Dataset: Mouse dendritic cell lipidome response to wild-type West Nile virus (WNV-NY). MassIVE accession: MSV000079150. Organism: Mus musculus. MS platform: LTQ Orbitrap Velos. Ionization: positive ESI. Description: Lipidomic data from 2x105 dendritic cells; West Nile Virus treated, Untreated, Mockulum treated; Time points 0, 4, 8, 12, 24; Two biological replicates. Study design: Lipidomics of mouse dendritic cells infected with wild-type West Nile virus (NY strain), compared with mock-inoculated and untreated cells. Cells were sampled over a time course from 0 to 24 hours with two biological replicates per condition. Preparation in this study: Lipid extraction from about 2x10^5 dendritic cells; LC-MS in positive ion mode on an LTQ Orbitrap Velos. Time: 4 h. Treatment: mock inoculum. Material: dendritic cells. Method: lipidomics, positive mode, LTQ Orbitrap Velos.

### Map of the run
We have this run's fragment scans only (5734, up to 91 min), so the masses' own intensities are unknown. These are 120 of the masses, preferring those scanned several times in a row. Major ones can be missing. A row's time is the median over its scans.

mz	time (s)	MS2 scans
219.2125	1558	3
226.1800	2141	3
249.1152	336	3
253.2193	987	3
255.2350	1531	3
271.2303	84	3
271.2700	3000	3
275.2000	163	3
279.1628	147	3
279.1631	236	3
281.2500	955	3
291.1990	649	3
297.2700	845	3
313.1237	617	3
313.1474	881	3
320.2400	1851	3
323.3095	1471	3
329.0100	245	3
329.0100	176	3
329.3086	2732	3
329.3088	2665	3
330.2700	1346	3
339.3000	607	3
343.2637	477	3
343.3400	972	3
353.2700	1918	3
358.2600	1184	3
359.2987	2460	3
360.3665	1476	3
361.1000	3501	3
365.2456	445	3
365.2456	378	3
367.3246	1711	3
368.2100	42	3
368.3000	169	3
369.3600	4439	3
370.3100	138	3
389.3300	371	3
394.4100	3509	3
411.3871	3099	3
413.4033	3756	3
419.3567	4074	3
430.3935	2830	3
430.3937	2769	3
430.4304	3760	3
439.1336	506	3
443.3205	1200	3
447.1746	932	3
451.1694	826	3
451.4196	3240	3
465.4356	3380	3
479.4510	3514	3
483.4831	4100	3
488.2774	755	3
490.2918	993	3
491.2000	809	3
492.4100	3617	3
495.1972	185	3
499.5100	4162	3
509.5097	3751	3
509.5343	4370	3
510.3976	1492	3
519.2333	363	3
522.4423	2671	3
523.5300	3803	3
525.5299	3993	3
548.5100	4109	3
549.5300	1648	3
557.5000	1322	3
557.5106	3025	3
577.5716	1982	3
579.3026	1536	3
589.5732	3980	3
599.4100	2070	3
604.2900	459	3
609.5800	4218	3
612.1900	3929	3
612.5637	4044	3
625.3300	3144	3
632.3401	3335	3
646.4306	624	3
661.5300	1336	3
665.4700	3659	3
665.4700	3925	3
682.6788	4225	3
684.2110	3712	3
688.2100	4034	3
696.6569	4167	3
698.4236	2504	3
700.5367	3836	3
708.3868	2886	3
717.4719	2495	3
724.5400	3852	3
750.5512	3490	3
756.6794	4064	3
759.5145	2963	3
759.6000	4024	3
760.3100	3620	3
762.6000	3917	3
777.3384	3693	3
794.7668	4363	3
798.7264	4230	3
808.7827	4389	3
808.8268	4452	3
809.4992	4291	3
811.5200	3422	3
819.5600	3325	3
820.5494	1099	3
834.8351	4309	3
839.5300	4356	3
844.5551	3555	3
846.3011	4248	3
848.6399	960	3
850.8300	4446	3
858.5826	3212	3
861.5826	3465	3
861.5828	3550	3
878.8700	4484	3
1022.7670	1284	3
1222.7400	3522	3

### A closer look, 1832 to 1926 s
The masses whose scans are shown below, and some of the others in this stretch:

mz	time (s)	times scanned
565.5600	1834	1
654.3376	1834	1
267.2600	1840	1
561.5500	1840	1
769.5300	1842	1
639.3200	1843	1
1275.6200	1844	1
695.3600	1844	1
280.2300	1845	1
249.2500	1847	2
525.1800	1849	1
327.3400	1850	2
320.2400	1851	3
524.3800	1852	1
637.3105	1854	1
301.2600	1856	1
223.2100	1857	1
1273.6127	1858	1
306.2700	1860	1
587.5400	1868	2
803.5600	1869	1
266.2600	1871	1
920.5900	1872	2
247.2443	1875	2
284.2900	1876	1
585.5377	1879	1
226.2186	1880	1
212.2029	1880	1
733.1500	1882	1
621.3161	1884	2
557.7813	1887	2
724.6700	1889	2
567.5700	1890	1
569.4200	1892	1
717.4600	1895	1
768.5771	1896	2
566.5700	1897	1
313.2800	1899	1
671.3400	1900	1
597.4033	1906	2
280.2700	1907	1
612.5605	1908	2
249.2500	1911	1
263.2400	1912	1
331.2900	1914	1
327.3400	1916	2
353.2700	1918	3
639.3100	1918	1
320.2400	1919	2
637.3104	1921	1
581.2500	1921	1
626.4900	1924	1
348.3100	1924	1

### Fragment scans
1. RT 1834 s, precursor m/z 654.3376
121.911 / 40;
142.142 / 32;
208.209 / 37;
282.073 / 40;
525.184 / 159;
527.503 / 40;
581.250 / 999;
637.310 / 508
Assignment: Neutral losses: NH3 to 637.310. Fragments: 637.310 C33H51O8P2+, 581.250 C29H43O8P2+, 525.184 C25H35O8P2+. Tentative composition C33H54NO8P2+. (p = 0.58).
Structure candidates for C33H50O8P2 [M+NH4]+, most likely first:
  CC(C)(C)c1ccc(OP2(=O)OCC3(CO2)COP(=O)(Oc2ccc(C(C)(C)C)cc2C(C)(C)C)OC3)c(C(C)(C)C)c1, p=0.17
  none of these, p=0.83

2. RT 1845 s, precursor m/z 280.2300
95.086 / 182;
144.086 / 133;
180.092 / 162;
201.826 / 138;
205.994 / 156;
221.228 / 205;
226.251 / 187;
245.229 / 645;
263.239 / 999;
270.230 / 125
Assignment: Peaks explained: 221.228 C16H29+, 95.086 C7H11+. Tentative composition C17H30NO2+.

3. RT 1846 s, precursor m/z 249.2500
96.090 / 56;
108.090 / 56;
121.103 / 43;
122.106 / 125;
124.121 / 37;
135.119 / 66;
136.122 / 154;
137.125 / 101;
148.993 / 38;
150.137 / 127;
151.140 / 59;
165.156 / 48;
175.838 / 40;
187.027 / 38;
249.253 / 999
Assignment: No confident formula. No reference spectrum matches.

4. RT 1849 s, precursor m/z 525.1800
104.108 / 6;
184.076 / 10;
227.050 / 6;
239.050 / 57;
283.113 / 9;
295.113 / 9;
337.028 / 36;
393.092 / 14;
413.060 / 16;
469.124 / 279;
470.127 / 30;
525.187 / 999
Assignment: Fragments: 469.124 C21H27O8P2+, 413.060 C17H19O8P2+, 337.028 C11H15O8P2+, 239.050 C11H12O4P+. C25H35O8P2+; most likely C25H34O8P2 as [M+H]+. No structure assigned. (p = 0.74).
Structure candidates for C25H34O8P2 [M+H]+, most likely first:
  CC(C)(C)c1ccc(OP2(=O)OCC3(CO2)COP(=O)(Oc2ccc(C(C)(C)C)cc2)OC3)cc1 (in silico), p=0.12
  CC(C)(C)c1ccccc1OP1(=O)OCC2(CO1)COP(=O)(Oc1ccccc1C(C)(C)C)OC2 (in silico), p=0.05
  none of these, p=0.83

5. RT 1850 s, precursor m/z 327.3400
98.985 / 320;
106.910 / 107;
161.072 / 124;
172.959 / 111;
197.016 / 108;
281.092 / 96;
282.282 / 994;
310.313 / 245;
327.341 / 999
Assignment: Fragment formulas: 310.313 C20H40NO+, 282.282 C18H36NO+. The ion is C20H43N2O+. (p = 0.94).
Structure candidates for C20H42N2O [M+H]+, most likely first:
  N-[2-(dimethylamino)ethyl]hexadecanamide, CCCCCCCCCCCCCCCC(=O)NCCN(C)C, p=0.14
  none of these, p=0.86

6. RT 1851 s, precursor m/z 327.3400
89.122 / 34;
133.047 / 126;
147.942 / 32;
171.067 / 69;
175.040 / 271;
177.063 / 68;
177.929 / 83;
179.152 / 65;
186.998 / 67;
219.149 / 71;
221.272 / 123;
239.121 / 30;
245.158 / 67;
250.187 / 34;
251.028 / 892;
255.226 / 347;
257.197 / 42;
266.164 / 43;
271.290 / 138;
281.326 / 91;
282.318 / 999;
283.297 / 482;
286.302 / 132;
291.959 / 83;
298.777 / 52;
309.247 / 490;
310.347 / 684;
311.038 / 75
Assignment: Neutral losses: CH3NO to 282.318. The ion is C20H43N2O+. This scan alone may not settle the call. Some main peaks are unassigned, so the spectrum may be mixed.

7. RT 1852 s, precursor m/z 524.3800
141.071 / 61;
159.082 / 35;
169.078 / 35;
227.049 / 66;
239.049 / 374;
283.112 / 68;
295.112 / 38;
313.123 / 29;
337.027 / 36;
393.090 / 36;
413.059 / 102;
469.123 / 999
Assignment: The ion is C26H55NO7P+. Some main peaks are unassigned, so the spectrum may be mixed.

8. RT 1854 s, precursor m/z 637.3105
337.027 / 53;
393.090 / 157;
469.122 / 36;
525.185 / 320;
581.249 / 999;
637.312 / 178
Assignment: Neutral losses: C4H8 to 581.249. Tentative composition C33H51O8P2+. Another ion of the same compound would help confirm this. (p = 0.55)

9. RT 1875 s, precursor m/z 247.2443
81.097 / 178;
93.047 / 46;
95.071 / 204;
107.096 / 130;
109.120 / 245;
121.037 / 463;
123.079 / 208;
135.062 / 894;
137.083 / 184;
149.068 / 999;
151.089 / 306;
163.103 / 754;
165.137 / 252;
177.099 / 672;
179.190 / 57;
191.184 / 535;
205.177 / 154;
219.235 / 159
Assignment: The ion is C18H31+. This scan alone may not settle the call. Some main peaks are unassigned, so the spectrum may be mixed.

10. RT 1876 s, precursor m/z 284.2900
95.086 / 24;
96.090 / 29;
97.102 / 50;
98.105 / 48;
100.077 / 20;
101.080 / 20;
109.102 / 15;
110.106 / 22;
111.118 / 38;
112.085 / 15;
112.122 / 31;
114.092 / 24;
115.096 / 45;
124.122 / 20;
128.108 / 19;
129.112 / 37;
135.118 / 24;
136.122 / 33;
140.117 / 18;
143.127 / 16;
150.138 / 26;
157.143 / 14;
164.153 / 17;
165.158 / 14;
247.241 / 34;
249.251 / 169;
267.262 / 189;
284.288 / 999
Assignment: No confident formula. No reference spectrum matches.

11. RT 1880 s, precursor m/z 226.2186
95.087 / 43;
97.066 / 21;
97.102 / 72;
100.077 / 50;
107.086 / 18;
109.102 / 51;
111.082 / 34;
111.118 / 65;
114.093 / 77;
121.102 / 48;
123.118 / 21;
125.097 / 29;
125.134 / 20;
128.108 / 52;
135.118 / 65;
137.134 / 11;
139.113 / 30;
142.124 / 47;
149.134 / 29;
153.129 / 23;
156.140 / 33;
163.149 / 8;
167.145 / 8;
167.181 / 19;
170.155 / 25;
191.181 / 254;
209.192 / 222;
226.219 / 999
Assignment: Assigned ions: 209.192 C14H25O+, 191.181 C14H23+, 114.093 C6H12NO+. The ion is C14H28NO+. (p = 0.92)

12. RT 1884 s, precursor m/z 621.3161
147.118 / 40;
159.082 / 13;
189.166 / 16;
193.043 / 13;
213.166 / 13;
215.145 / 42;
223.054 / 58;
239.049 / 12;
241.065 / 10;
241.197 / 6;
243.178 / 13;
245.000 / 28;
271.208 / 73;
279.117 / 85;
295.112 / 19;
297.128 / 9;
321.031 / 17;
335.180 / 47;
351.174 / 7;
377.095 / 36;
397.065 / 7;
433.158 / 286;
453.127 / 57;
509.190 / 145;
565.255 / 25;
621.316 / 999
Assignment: Assigned product ions: 509.190 C25H35O7P2+, 453.127 C21H27O7P2+, 433.158 C19H31O7P2+, 279.117 C15H20O3P+, 271.208 C19H27O+, 223.054 C11H12O3P+. C33H51O7P2+; most likely C33H50O7P2 as [M+H]+. No structure assigned. (p = 0.95)

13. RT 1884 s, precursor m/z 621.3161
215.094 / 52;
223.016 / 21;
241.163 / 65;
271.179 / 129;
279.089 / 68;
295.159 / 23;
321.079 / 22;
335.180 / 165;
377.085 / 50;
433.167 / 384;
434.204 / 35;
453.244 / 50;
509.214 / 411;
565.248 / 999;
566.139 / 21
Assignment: The ion is C33H51O7P2+. This scan alone may not settle the call.

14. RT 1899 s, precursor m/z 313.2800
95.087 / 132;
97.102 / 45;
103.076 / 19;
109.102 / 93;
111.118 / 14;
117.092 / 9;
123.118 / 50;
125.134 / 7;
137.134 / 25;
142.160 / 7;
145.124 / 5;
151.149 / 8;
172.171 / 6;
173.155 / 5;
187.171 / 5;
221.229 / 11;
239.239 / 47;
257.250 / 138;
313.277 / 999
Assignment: By mass alone: 111.118 C8H15+, 109.102 C8H13+, 97.102 C7H13+, 95.087 C7H11+. No confident formula. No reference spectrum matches.

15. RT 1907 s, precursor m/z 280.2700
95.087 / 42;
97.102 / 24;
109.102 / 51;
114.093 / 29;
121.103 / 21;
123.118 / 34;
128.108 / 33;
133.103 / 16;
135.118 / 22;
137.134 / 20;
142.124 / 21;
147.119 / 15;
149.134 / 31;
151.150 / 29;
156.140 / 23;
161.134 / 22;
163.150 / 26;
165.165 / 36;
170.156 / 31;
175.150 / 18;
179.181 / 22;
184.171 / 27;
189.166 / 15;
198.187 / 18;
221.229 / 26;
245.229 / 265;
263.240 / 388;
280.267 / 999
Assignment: No confident formula. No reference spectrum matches.

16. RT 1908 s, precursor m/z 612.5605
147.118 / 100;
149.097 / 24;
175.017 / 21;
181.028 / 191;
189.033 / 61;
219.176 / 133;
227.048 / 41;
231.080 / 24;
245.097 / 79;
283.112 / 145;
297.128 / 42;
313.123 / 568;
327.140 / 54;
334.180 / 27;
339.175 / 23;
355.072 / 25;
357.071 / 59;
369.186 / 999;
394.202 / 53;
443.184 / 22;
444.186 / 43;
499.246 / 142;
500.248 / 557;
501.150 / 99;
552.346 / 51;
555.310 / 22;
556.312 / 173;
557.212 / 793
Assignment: Tentative composition C37H74NO5+. This scan alone may not settle the call. Some main peaks are unassigned, so the spectrum may be mixed.

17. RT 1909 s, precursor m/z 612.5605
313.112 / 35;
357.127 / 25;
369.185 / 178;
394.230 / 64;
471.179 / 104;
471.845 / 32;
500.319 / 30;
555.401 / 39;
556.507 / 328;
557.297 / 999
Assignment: Tentative composition C37H74NO5+. Some main peaks are unassigned, so the spectrum may be mixed.

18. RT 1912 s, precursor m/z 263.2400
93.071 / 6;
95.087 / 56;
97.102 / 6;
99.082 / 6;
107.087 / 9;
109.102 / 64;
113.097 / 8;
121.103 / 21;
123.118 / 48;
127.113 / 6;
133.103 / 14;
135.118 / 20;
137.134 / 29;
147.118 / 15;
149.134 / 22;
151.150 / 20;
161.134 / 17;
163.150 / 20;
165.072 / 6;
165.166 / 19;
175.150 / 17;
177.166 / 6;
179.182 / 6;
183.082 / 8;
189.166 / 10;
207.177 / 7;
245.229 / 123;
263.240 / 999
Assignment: The ion is C18H31O+. (p = 1.00)

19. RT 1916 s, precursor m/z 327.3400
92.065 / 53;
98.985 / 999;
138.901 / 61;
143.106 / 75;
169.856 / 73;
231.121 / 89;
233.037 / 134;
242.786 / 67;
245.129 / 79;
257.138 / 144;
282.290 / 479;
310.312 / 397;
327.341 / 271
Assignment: Tentative composition C20H43N2O+. This scan alone may not settle the call.

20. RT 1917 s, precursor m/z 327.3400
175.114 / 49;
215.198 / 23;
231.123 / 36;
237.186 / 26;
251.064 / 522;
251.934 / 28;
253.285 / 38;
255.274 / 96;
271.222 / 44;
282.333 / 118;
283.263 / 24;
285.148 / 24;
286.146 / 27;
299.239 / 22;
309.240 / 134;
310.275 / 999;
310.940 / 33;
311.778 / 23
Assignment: Tentative composition C20H43N2O+. This scan alone may not settle the call. Some main peaks are unassigned, so the spectrum may be mixed.

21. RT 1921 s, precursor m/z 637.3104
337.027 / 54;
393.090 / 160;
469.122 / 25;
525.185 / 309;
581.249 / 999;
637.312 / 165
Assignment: Neutral losses: C4H8 to 581.249. Tentative formulas, best first: C27H50NaO15+ 0.36. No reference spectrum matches.

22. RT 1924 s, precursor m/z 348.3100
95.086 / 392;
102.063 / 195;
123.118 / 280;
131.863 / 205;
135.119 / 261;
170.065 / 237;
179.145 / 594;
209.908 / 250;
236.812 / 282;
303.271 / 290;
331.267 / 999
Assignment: By mass alone: 135.119 C10H15+, 123.118 C9H15+, 95.086 C7H11+. No confident formula. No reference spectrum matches.

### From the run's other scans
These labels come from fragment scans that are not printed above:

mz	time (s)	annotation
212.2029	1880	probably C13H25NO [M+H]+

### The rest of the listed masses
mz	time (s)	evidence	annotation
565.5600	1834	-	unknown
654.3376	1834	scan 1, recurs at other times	tentatively C33H54NO8P2+ (perhaps background, or a peak's tail)
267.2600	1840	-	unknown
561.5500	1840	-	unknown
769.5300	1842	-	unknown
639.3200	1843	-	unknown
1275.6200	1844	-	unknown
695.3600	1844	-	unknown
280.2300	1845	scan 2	tentatively C17H30NO2+
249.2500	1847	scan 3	unknown
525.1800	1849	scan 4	probably C25H34O8P2 [M+H]+
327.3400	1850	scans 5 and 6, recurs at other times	C20H43N2O+ (perhaps background, or a peak's tail)
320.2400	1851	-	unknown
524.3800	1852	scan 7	probably C26H55NO7P+ (the spectrum may be mixed)
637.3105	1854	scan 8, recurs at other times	tentatively C33H51O8P2+ (perhaps background, or a peak's tail)
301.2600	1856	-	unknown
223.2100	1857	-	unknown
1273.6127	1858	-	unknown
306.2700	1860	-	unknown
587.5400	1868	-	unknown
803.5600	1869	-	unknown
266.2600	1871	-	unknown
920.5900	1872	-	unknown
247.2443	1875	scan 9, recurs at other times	probably C18H31+ (the spectrum may be mixed) (perhaps background, or a peak's tail)
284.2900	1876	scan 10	unknown
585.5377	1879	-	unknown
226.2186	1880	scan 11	C14H28NO+
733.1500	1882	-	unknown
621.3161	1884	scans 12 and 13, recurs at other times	probably C33H50O7P2 [M+H]+ (perhaps background, or a peak's tail)
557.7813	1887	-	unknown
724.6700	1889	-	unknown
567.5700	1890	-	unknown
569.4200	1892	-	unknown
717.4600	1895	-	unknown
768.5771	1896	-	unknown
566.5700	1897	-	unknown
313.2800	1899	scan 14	unknown
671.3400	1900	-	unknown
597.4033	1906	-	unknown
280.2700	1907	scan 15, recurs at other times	unknown (perhaps background, or a peak's tail)
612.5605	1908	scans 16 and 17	tentatively C37H74NO5+ (the spectrum may be mixed)
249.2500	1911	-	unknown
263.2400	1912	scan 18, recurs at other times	C18H31O+ (perhaps background, or a peak's tail)
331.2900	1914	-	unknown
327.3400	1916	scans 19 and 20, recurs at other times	tentatively C20H43N2O+ (perhaps background, or a peak's tail)
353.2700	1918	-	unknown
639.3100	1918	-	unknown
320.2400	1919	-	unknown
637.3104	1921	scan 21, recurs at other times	unknown (perhaps background, or a peak's tail)
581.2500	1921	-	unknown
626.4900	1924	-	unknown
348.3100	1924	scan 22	unknown